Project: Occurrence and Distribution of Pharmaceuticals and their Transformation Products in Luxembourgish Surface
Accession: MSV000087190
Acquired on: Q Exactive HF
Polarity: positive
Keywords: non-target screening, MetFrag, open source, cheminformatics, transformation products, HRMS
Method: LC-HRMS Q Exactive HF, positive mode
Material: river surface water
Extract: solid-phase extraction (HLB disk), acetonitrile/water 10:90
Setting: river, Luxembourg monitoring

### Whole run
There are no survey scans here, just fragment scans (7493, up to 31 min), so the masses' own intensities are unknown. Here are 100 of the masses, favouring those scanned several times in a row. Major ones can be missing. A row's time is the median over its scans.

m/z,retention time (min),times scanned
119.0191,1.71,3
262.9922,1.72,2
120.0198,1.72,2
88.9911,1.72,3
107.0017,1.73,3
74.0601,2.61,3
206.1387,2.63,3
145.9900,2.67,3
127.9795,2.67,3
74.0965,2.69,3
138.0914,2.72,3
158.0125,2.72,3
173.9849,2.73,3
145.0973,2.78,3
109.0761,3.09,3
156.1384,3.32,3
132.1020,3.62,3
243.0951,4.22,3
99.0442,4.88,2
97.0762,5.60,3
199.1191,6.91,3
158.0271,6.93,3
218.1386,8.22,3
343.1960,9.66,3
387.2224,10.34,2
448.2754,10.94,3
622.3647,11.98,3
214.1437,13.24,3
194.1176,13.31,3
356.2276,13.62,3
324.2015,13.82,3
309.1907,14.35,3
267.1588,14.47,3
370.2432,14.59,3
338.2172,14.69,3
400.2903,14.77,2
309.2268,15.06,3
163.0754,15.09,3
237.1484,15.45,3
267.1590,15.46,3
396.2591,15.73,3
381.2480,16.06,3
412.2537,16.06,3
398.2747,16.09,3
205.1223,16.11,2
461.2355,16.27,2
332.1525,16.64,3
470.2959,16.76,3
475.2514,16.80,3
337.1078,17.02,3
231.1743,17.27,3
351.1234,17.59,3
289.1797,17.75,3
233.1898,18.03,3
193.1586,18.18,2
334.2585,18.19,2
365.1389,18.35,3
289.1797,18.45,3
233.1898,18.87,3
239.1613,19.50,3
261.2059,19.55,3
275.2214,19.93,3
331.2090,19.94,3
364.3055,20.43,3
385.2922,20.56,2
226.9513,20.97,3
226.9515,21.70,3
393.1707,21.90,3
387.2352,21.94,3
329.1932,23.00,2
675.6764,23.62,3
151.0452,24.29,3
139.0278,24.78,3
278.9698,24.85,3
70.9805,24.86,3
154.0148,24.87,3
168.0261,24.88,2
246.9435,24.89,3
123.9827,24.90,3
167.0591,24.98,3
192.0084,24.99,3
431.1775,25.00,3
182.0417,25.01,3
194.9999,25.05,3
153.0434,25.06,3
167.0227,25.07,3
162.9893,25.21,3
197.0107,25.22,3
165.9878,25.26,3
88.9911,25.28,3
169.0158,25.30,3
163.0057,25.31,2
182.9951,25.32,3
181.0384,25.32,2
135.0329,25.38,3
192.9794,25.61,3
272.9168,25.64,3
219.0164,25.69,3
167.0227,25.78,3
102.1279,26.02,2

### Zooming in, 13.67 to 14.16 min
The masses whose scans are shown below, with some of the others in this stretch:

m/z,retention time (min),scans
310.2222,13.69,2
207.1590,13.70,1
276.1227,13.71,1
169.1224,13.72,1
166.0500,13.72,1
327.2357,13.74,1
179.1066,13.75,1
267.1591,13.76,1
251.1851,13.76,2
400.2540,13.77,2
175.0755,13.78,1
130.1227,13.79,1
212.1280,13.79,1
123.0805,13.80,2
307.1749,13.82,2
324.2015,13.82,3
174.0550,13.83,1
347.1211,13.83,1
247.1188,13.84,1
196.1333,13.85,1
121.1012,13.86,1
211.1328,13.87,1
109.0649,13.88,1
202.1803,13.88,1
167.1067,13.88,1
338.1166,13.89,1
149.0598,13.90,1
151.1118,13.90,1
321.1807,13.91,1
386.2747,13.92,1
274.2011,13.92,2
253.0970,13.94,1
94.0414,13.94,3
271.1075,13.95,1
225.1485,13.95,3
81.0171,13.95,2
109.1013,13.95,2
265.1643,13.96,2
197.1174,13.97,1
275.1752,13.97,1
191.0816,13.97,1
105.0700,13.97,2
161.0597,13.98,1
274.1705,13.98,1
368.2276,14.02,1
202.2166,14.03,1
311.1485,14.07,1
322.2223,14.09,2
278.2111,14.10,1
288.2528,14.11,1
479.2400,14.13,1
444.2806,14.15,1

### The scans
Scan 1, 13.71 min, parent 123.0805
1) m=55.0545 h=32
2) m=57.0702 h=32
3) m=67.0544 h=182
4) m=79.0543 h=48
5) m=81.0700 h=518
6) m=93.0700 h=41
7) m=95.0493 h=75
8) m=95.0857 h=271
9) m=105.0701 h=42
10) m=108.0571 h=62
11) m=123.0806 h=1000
Composition C8H11O+; not identified further. (p = 1.00).
Annotated peaks: 55.0545 = C4H7+ (C4H4O lost); 57.0702 = C4H9+ (C4H2O lost); 67.0544 = C5H7+ (C3H4O lost); 79.0543 = C6H7+ (C2H4O lost); 81.0700 = C6H9+ (C2H2O lost); 93.0700 = C7H9+ (CH2O lost); 95.0493 = C6H7O+ (C2H4 lost); 95.0857 = C7H11+ (CO lost); 105.0701 = C8H9+ (H2O lost); 108.0571 = C7H8O+•; 123.0806 = precursor

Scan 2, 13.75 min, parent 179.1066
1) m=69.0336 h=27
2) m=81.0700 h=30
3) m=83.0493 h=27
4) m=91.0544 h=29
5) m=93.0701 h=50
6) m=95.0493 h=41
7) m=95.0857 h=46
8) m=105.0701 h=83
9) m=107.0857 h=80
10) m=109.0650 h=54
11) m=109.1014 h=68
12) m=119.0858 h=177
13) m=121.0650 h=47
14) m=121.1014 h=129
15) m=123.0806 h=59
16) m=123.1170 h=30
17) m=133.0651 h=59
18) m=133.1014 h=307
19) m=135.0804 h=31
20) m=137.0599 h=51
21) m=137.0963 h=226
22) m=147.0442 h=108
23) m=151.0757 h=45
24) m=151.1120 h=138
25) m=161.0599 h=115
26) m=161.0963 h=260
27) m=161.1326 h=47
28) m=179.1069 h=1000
Composition C11H15O2+; not identified further. (p = 1.00).
Annotated peaks: 69.0336 = C4H5O+; 81.0700 = C6H9+ (C5H6O2 lost); 83.0493 = C5H7O+ (C6H8O lost); 91.0544 = C7H7+ (C4H8O2 lost); 93.0701 = C7H9+ (C4H6O2 lost); 95.0493 = C6H7O+ (C5H8O lost); 95.0857 = C7H11+ (C4H4O2 lost); 105.0701 = C8H9+ (C3H6O2 lost); 107.0857 = C8H11+ (C3H4O2 lost); 109.0650 = C7H9O+ (C4H6O lost); 109.1014 = C8H13+ (C3H2O2 lost); 119.0858 = C9H11+ (C2H4O2 lost); 121.0650 = C8H9O+ (C3H6O lost); 121.1014 = C9H13+ (C2H2O2 lost); 123.0806 = C8H11O+ (C3H4O lost); 123.1170 = C9H15+ (C2O2 lost); 133.0651 = C9H9O+ (C2H6O lost); 133.1014 = C10H13+ (CH2O2 lost); 135.0804 = C9H11O+ (C2H4O lost); 137.0599 = C8H9O2+ (C3H6 lost); 137.0963 = C9H13O+ (C2H2O lost); 151.0757 = C9H11O2+ (C2H4 lost); 151.1120 = C10H15O+ (CO lost); 161.0963 = C11H13O+ (H2O lost); 179.1069 = precursor

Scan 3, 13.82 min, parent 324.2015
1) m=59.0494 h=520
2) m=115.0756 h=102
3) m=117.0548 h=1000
Best ion formula, uncertain: C14H30NO7+. (p = 0.83).
Annotated peaks: 59.0494 = C3H7O+; 115.0756 = C6H11O2+; 117.0548 = C5H9O3+

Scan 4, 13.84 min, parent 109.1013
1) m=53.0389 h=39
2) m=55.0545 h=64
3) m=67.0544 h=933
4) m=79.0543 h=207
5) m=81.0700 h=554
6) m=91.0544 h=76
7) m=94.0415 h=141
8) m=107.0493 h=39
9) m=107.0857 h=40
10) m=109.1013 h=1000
Composition C8H13+; not identified further. May be an in-source fragment. (p = 1.00).
Annotated peaks: 53.0389 = C4H5+ (C4H8 lost); 55.0545 = C4H7+ (C4H6 lost); 67.0544 = C5H7+ (C3H6 lost); 79.0543 = C6H7+ (C2H6 lost); 81.0700 = C6H9+ (C2H4 lost); 109.1013 = precursor

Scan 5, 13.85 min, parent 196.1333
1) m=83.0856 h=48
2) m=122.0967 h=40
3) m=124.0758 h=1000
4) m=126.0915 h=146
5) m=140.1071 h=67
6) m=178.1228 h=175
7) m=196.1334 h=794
Composition C11H18NO2+; not identified further. (p = 0.99).
Annotated peaks: 83.0856 = C6H11+; 122.0967 = C8H12N+ (C3H6O2 lost); 124.0758 = C7H10NO+ (C4H8O lost); 126.0915 = C7H12NO+ (C4H6O lost); 140.1071 = C8H14NO+ (C3H4O lost); 178.1228 = C11H16NO+ (H2O lost); 196.1334 = precursor

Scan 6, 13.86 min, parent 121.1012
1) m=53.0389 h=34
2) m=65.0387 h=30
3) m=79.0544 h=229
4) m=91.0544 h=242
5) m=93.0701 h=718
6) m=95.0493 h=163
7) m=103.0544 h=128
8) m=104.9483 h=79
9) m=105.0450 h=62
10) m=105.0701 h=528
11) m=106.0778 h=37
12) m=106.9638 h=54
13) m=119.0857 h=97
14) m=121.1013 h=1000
Composition C9H13+; not identified further. (p = 1.00).
Annotated peaks: 53.0389 = C4H5+ (C5H8 lost); 65.0387 = C5H5+ (C4H8 lost); 79.0544 = C6H7+ (C3H6 lost); 91.0544 = C7H7+ (C2H6 lost); 93.0701 = C7H9+ (C2H4 lost); 105.0701 = C8H9+ (CH4 lost); 121.1013 = precursor

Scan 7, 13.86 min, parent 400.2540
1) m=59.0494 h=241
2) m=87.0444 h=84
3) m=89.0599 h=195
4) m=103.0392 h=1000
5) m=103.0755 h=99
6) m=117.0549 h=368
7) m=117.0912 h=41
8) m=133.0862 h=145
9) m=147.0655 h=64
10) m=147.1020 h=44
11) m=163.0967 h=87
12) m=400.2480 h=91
C17H38NO9+; most likely C17H34O9 as [M+NH4]+. No structure assigned. (p = 0.97). Class: Carboxylic acids and derivatives.
Annotated peaks: 59.0494 = C3H7O+; 87.0444 = C4H7O2+; 89.0599 = C4H9O2+; 103.0392 = C4H7O3+; 103.0755 = C5H11O2+; 117.0549 = C5H9O3+; 117.0912 = C6H13O2+; 133.0862 = C6H13O3+; 147.0655 = C6H11O4+; 147.1020 = C7H15O3+; 163.0967 = C7H15O4+
Chance of each structure for C17H34O9 [M+NH4]+: CCOCCOCCOCCOCCOCCOCCOCC(=O)OC (0.14); CCOC(=O)COCCOCCOCCOCCOCCOCCOC (0.12); not listed (0.74)

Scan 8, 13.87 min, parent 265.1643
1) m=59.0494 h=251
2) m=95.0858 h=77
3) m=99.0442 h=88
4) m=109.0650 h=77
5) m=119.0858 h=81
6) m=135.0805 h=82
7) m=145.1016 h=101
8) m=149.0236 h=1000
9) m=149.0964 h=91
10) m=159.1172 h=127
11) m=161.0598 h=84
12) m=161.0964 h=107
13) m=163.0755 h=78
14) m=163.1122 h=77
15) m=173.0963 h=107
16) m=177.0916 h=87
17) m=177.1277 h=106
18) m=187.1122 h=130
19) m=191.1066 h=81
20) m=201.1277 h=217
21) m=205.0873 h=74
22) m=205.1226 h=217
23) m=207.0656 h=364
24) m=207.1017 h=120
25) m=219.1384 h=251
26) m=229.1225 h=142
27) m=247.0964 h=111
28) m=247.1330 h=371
Best ion formula, uncertain: C12H25O6+. This spectrum alone may not be enough to confirm it. Some main peaks are unassigned, so the spectrum may be mixed.

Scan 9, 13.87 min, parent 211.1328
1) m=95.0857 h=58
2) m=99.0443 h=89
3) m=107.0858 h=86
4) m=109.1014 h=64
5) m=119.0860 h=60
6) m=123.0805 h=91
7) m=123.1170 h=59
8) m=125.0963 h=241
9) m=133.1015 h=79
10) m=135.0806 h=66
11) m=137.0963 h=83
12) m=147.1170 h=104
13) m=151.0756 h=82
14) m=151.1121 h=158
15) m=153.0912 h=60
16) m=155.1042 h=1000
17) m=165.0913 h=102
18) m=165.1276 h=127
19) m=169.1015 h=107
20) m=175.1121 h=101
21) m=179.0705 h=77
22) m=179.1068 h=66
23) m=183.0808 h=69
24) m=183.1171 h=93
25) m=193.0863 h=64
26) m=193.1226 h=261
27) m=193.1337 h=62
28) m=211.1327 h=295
C12H19O3+; most likely C12H18O3 as [M+H]+. No structure assigned.

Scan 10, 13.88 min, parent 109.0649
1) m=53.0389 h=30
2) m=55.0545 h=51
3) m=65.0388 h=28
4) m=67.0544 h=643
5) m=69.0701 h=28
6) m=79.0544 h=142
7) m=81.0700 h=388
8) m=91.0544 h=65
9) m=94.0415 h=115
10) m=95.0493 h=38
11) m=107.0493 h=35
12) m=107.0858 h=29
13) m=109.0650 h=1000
Composition C7H9O+; not identified further. (p = 1.00).
Annotated peaks: 53.0389 = C4H5+ (C3H4O lost); 55.0545 = C4H7+ (C3H2O lost); 65.0388 = C5H5+ (C2H4O lost); 67.0544 = C5H7+ (C2H2O lost); 79.0544 = C6H7+ (CH2O lost); 81.0700 = C6H9+ (CO lost); 91.0544 = C7H7+ (H2O lost); 94.0415 = C6H6O+•; 95.0493 = C6H7O+ (CH2 lost); 109.0650 = precursor

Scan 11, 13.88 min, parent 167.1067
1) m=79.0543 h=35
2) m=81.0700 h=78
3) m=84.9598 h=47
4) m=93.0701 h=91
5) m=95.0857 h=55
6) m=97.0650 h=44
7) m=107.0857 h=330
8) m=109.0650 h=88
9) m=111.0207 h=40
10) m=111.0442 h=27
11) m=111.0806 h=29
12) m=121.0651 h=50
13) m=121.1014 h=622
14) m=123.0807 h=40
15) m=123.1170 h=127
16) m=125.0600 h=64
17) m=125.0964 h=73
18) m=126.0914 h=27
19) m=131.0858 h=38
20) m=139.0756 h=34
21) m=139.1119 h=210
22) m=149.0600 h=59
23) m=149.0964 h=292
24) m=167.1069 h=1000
C10H15O2+; most likely C10H14O2 as [M+H]+. No structure assigned. (p = 0.79).
Annotated peaks: 79.0543 = C6H7+ (C4H8O2 lost); 81.0700 = C6H9+ (C4H6O2 lost); 93.0701 = C7H9+ (C3H6O2 lost); 95.0857 = C7H11+ (C3H4O2 lost); 97.0650 = C6H9O+ (C4H6O lost); 107.0857 = C8H11+ (C2H4O2 lost); 109.0650 = C7H9O+ (C3H6O lost); 111.0442 = C6H7O2+ (C4H8 lost); 111.0806 = C7H11O+ (C3H4O lost); 121.0651 = C8H9O+ (C2H6O lost); 121.1014 = C9H13+ (CH2O2 lost); 123.0807 = C8H11O+ (C2H4O lost); 123.1170 = C9H15+ (CO2 lost); 125.0600 = C7H9O2+ (C3H6 lost); 125.0964 = C8H13O+ (C2H2O lost); 131.0858 = C10H11+ (2 H2O lost); 139.0756 = C8H11O2+ (C2H4 lost); 139.1119 = C9H15O+ (CO lost); 149.0964 = C10H13O+ (H2O lost); 167.1069 = precursor

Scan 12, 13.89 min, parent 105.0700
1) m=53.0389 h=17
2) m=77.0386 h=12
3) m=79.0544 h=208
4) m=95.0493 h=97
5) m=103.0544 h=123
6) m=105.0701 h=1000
Composition C8H9+; not identified further.

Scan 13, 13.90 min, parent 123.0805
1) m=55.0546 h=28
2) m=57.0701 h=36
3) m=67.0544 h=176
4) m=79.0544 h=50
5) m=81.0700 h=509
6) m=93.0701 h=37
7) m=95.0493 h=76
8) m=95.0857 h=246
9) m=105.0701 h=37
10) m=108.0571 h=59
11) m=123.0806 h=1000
Composition C8H11O+; not identified further. (p = 1.00). Class: Phenols. May be an in-source fragment.
Annotated peaks: 55.0546 = C4H7+ (C4H4O lost); 57.0701 = C4H9+ (C4H2O lost); 67.0544 = C5H7+ (C3H4O lost); 79.0544 = C6H7+ (C2H4O lost); 81.0700 = C6H9+ (C2H2O lost); 93.0701 = C7H9+ (CH2O lost); 95.0493 = C6H7O+ (C2H4 lost); 95.0857 = C7H11+ (CO lost); 105.0701 = C8H9+ (H2O lost); 108.0571 = C7H8O+•; 123.0806 = precursor

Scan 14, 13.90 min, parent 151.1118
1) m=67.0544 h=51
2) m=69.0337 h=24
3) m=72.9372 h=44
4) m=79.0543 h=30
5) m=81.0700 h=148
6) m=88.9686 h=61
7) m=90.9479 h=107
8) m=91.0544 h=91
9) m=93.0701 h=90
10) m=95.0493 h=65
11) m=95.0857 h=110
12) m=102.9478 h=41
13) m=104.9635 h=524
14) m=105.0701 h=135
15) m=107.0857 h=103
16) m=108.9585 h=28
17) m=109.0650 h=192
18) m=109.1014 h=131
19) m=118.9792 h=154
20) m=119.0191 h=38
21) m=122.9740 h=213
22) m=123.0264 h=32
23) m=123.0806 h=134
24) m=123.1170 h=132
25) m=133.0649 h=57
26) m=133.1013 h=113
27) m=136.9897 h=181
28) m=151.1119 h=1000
Best ion formula, uncertain: C10H15O+. (p = 0.56).
Annotated peaks: 67.0544 = C5H7+ (C5H8O lost); 69.0337 = C4H5O+ (C6H10 lost); 79.0543 = C6H7+ (C4H8O lost); 81.0700 = C6H9+ (C4H6O lost); 91.0544 = C7H7+ (C3H8O lost); 93.0701 = C7H9+ (C3H6O lost); 95.0493 = C6H7O+ (C4H8 lost); 95.0857 = C7H11+ (C3H4O lost); 105.0701 = C8H9+ (C2H6O lost); 107.0857 = C8H11+ (C2H4O lost); 109.0650 = C7H9O+ (C3H6 lost); 109.1014 = C8H13+ (C2H2O lost); 123.0806 = C8H11O+ (C2H4 lost); 123.1170 = C9H15+ (CO lost); 133.1013 = C10H13+ (H2O lost); 151.1119 = precursor

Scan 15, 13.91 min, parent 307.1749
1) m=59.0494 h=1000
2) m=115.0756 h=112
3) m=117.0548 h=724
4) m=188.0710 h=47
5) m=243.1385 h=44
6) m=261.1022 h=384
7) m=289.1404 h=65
Low-mass fragments fit 117.0548 C5H9O3+, 115.0756 C6H11O2+, 59.0494 C3H7O+.

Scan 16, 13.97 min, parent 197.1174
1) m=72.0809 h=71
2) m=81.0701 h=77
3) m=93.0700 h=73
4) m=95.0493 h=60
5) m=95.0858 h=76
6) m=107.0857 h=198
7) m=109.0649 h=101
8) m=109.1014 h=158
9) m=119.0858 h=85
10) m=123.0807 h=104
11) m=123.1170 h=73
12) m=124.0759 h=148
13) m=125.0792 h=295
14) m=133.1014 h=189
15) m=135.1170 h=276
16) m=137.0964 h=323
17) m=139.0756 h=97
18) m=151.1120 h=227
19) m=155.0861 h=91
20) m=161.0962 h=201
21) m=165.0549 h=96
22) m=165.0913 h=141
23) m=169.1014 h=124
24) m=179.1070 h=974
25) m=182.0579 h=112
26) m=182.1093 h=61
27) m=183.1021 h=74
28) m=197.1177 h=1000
Tentatively Loliolide, CC1(C)CC(O)CC2(C)OC(=O)C=C12 (C11H16O3, [M+H]+). (p = 0.67). Class: Benzofurans.
Annotated peaks: 81.0701 = C6H9+; 93.0700 = C7H9+; 95.0493 = C6H7O+; 95.0858 = C7H11+; 107.0857 = C8H11+ (C3H6O3 lost); 109.0649 = C7H9O+ (C4H8O2 lost); 109.1014 = C8H13+ (C3H4O3 lost); 119.0858 = C9H11+ (C2H6O3 lost); 123.0807 = C8H11O+ (C3H6O2 lost); 123.1170 = C9H15+ (C2H2O3 lost); 133.1014 = C10H13+ (CH2O2 + H2O lost); 135.1170 = C10H15+ (CH2O3 lost); 137.0964 = C9H13O+ (C2H4O2 lost); 139.0756 = C8H11O2+ (C3H6O lost); 151.1120 = C10H15O+ (CH2O2 lost); 161.0962 = C11H13O+ (2 H2O lost); 165.0913 = C10H13O2+ (CH4O lost); 179.1070 = C11H15O2+ (H2O lost); 183.1021 = C10H15O3+ (CH2 lost); 197.1177 = precursor
Chance of each structure for C11H16O3 [M+H]+: Loliolide, CC1(C)CC(O)CC2(C)OC(=O)C=C12 (0.67); not listed (0.33)

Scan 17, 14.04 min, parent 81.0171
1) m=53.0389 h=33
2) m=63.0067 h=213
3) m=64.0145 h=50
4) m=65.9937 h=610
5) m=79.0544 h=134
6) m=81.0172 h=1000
Precursor loses H2O to 63.0067.

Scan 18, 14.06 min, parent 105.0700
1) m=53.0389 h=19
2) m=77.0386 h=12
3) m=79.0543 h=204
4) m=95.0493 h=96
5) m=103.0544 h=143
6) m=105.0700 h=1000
Composition C8H9+; not identified further.

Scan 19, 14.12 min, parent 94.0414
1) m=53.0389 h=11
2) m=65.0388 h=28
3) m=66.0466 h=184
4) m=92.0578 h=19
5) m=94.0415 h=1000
Precursor loses CO to 66.0466. Low-mass fragments fit 65.0388 C5H5+, 53.0389 C4H5+.

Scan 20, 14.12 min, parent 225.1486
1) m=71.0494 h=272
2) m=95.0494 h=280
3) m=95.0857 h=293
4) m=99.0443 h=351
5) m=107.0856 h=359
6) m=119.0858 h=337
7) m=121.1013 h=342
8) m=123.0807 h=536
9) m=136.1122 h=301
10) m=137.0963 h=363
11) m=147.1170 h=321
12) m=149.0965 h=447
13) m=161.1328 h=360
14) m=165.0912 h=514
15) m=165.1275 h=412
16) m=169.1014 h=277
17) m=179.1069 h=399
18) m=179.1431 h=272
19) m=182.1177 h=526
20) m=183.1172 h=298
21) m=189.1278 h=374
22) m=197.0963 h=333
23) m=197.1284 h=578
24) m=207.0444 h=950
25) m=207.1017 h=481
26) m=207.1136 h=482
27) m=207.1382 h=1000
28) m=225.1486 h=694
C13H21O3+; most likely C13H20O3 as [M+H]+. No structure assigned. (p = 0.88).
Annotated peaks: 71.0494 = C4H7O+; 95.0494 = C6H7O+; 95.0857 = C7H11+; 99.0443 = C5H7O2+; 107.0856 = C8H11+; 119.0858 = C9H11+; 121.1013 = C9H13+; 123.0807 = C8H11O+; 137.0963 = C9H13O+ (C4H8O2 lost); 147.1170 = C11H15+ (C2H6O3 lost); 149.0965 = C10H13O+ (C3H8O2 lost); 161.1328 = C12H17+ (CH2O2 + H2O lost); 165.0912 = C10H13O2+ (C3H8O lost); 165.1275 = C11H17O+ (C2H4O2 lost); 179.1069 = C11H15O2+ (C2H6O lost); 179.1431 = C12H19O+ (CH2O2 lost); 189.1278 = C13H17O+ (2 H2O lost); 207.1382 = C13H19O2+ (H2O lost); 225.1486 = precursor

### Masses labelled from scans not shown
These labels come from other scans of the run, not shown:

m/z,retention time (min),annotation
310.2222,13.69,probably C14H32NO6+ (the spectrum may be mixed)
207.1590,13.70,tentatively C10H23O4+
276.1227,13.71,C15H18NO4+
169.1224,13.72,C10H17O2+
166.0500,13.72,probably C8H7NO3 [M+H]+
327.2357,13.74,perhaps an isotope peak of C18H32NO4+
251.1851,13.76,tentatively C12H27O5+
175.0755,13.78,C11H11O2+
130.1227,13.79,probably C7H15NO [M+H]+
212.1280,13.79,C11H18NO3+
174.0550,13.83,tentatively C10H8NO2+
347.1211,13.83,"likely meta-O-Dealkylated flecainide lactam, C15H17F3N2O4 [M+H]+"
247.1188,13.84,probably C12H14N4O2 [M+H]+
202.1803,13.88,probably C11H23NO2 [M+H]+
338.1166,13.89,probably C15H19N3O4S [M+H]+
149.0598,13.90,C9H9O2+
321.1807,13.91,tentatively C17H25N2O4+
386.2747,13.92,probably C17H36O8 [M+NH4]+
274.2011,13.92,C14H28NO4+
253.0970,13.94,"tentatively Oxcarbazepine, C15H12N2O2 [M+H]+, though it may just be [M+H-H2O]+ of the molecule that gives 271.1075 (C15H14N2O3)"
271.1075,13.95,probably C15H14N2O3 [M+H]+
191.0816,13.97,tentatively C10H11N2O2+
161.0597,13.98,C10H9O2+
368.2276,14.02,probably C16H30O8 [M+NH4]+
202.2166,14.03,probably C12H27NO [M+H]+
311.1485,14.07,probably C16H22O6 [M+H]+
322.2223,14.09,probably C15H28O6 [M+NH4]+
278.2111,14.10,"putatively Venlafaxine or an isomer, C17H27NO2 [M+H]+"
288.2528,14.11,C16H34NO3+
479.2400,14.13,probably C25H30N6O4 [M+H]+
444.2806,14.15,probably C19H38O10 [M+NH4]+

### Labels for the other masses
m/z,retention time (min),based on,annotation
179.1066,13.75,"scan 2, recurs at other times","C11H15O2+ (perhaps background, or a peak's tail)"
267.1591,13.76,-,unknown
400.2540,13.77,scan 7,probably C17H34O9 [M+NH4]+
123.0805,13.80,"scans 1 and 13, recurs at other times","C8H11O+ (perhaps background, or a peak's tail)"
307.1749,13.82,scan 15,unknown
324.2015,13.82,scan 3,tentatively C14H30NO7+
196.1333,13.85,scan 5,C11H18NO2+
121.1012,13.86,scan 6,C9H13+
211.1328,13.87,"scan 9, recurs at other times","probably C12H18O3 [M+H]+ (perhaps background, or a peak's tail)"
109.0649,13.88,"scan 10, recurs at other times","C7H9O+ (perhaps background, or a peak's tail)"
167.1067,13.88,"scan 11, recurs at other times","probably C10H14O2 [M+H]+ (perhaps background, or a peak's tail)"
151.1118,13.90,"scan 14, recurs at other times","tentatively C10H15O+ (perhaps background, or a peak's tail)"
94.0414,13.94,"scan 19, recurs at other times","unknown (perhaps background, or a peak's tail)"
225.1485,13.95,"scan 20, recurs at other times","probably C13H20O3 [M+H]+ (perhaps background, or a peak's tail)"
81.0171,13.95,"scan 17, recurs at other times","unknown (perhaps background, or a peak's tail)"
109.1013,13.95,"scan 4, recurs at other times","C8H13+ (perhaps background, or a peak's tail)"
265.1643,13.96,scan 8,tentatively C12H25O6+ (the spectrum may be mixed)
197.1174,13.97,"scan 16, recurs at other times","tentatively Loliolide, C11H16O3 [M+H]+ (perhaps background, or a peak's tail)"
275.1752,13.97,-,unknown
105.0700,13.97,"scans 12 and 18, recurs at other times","probably C8H9+ (perhaps background, or a peak's tail)"
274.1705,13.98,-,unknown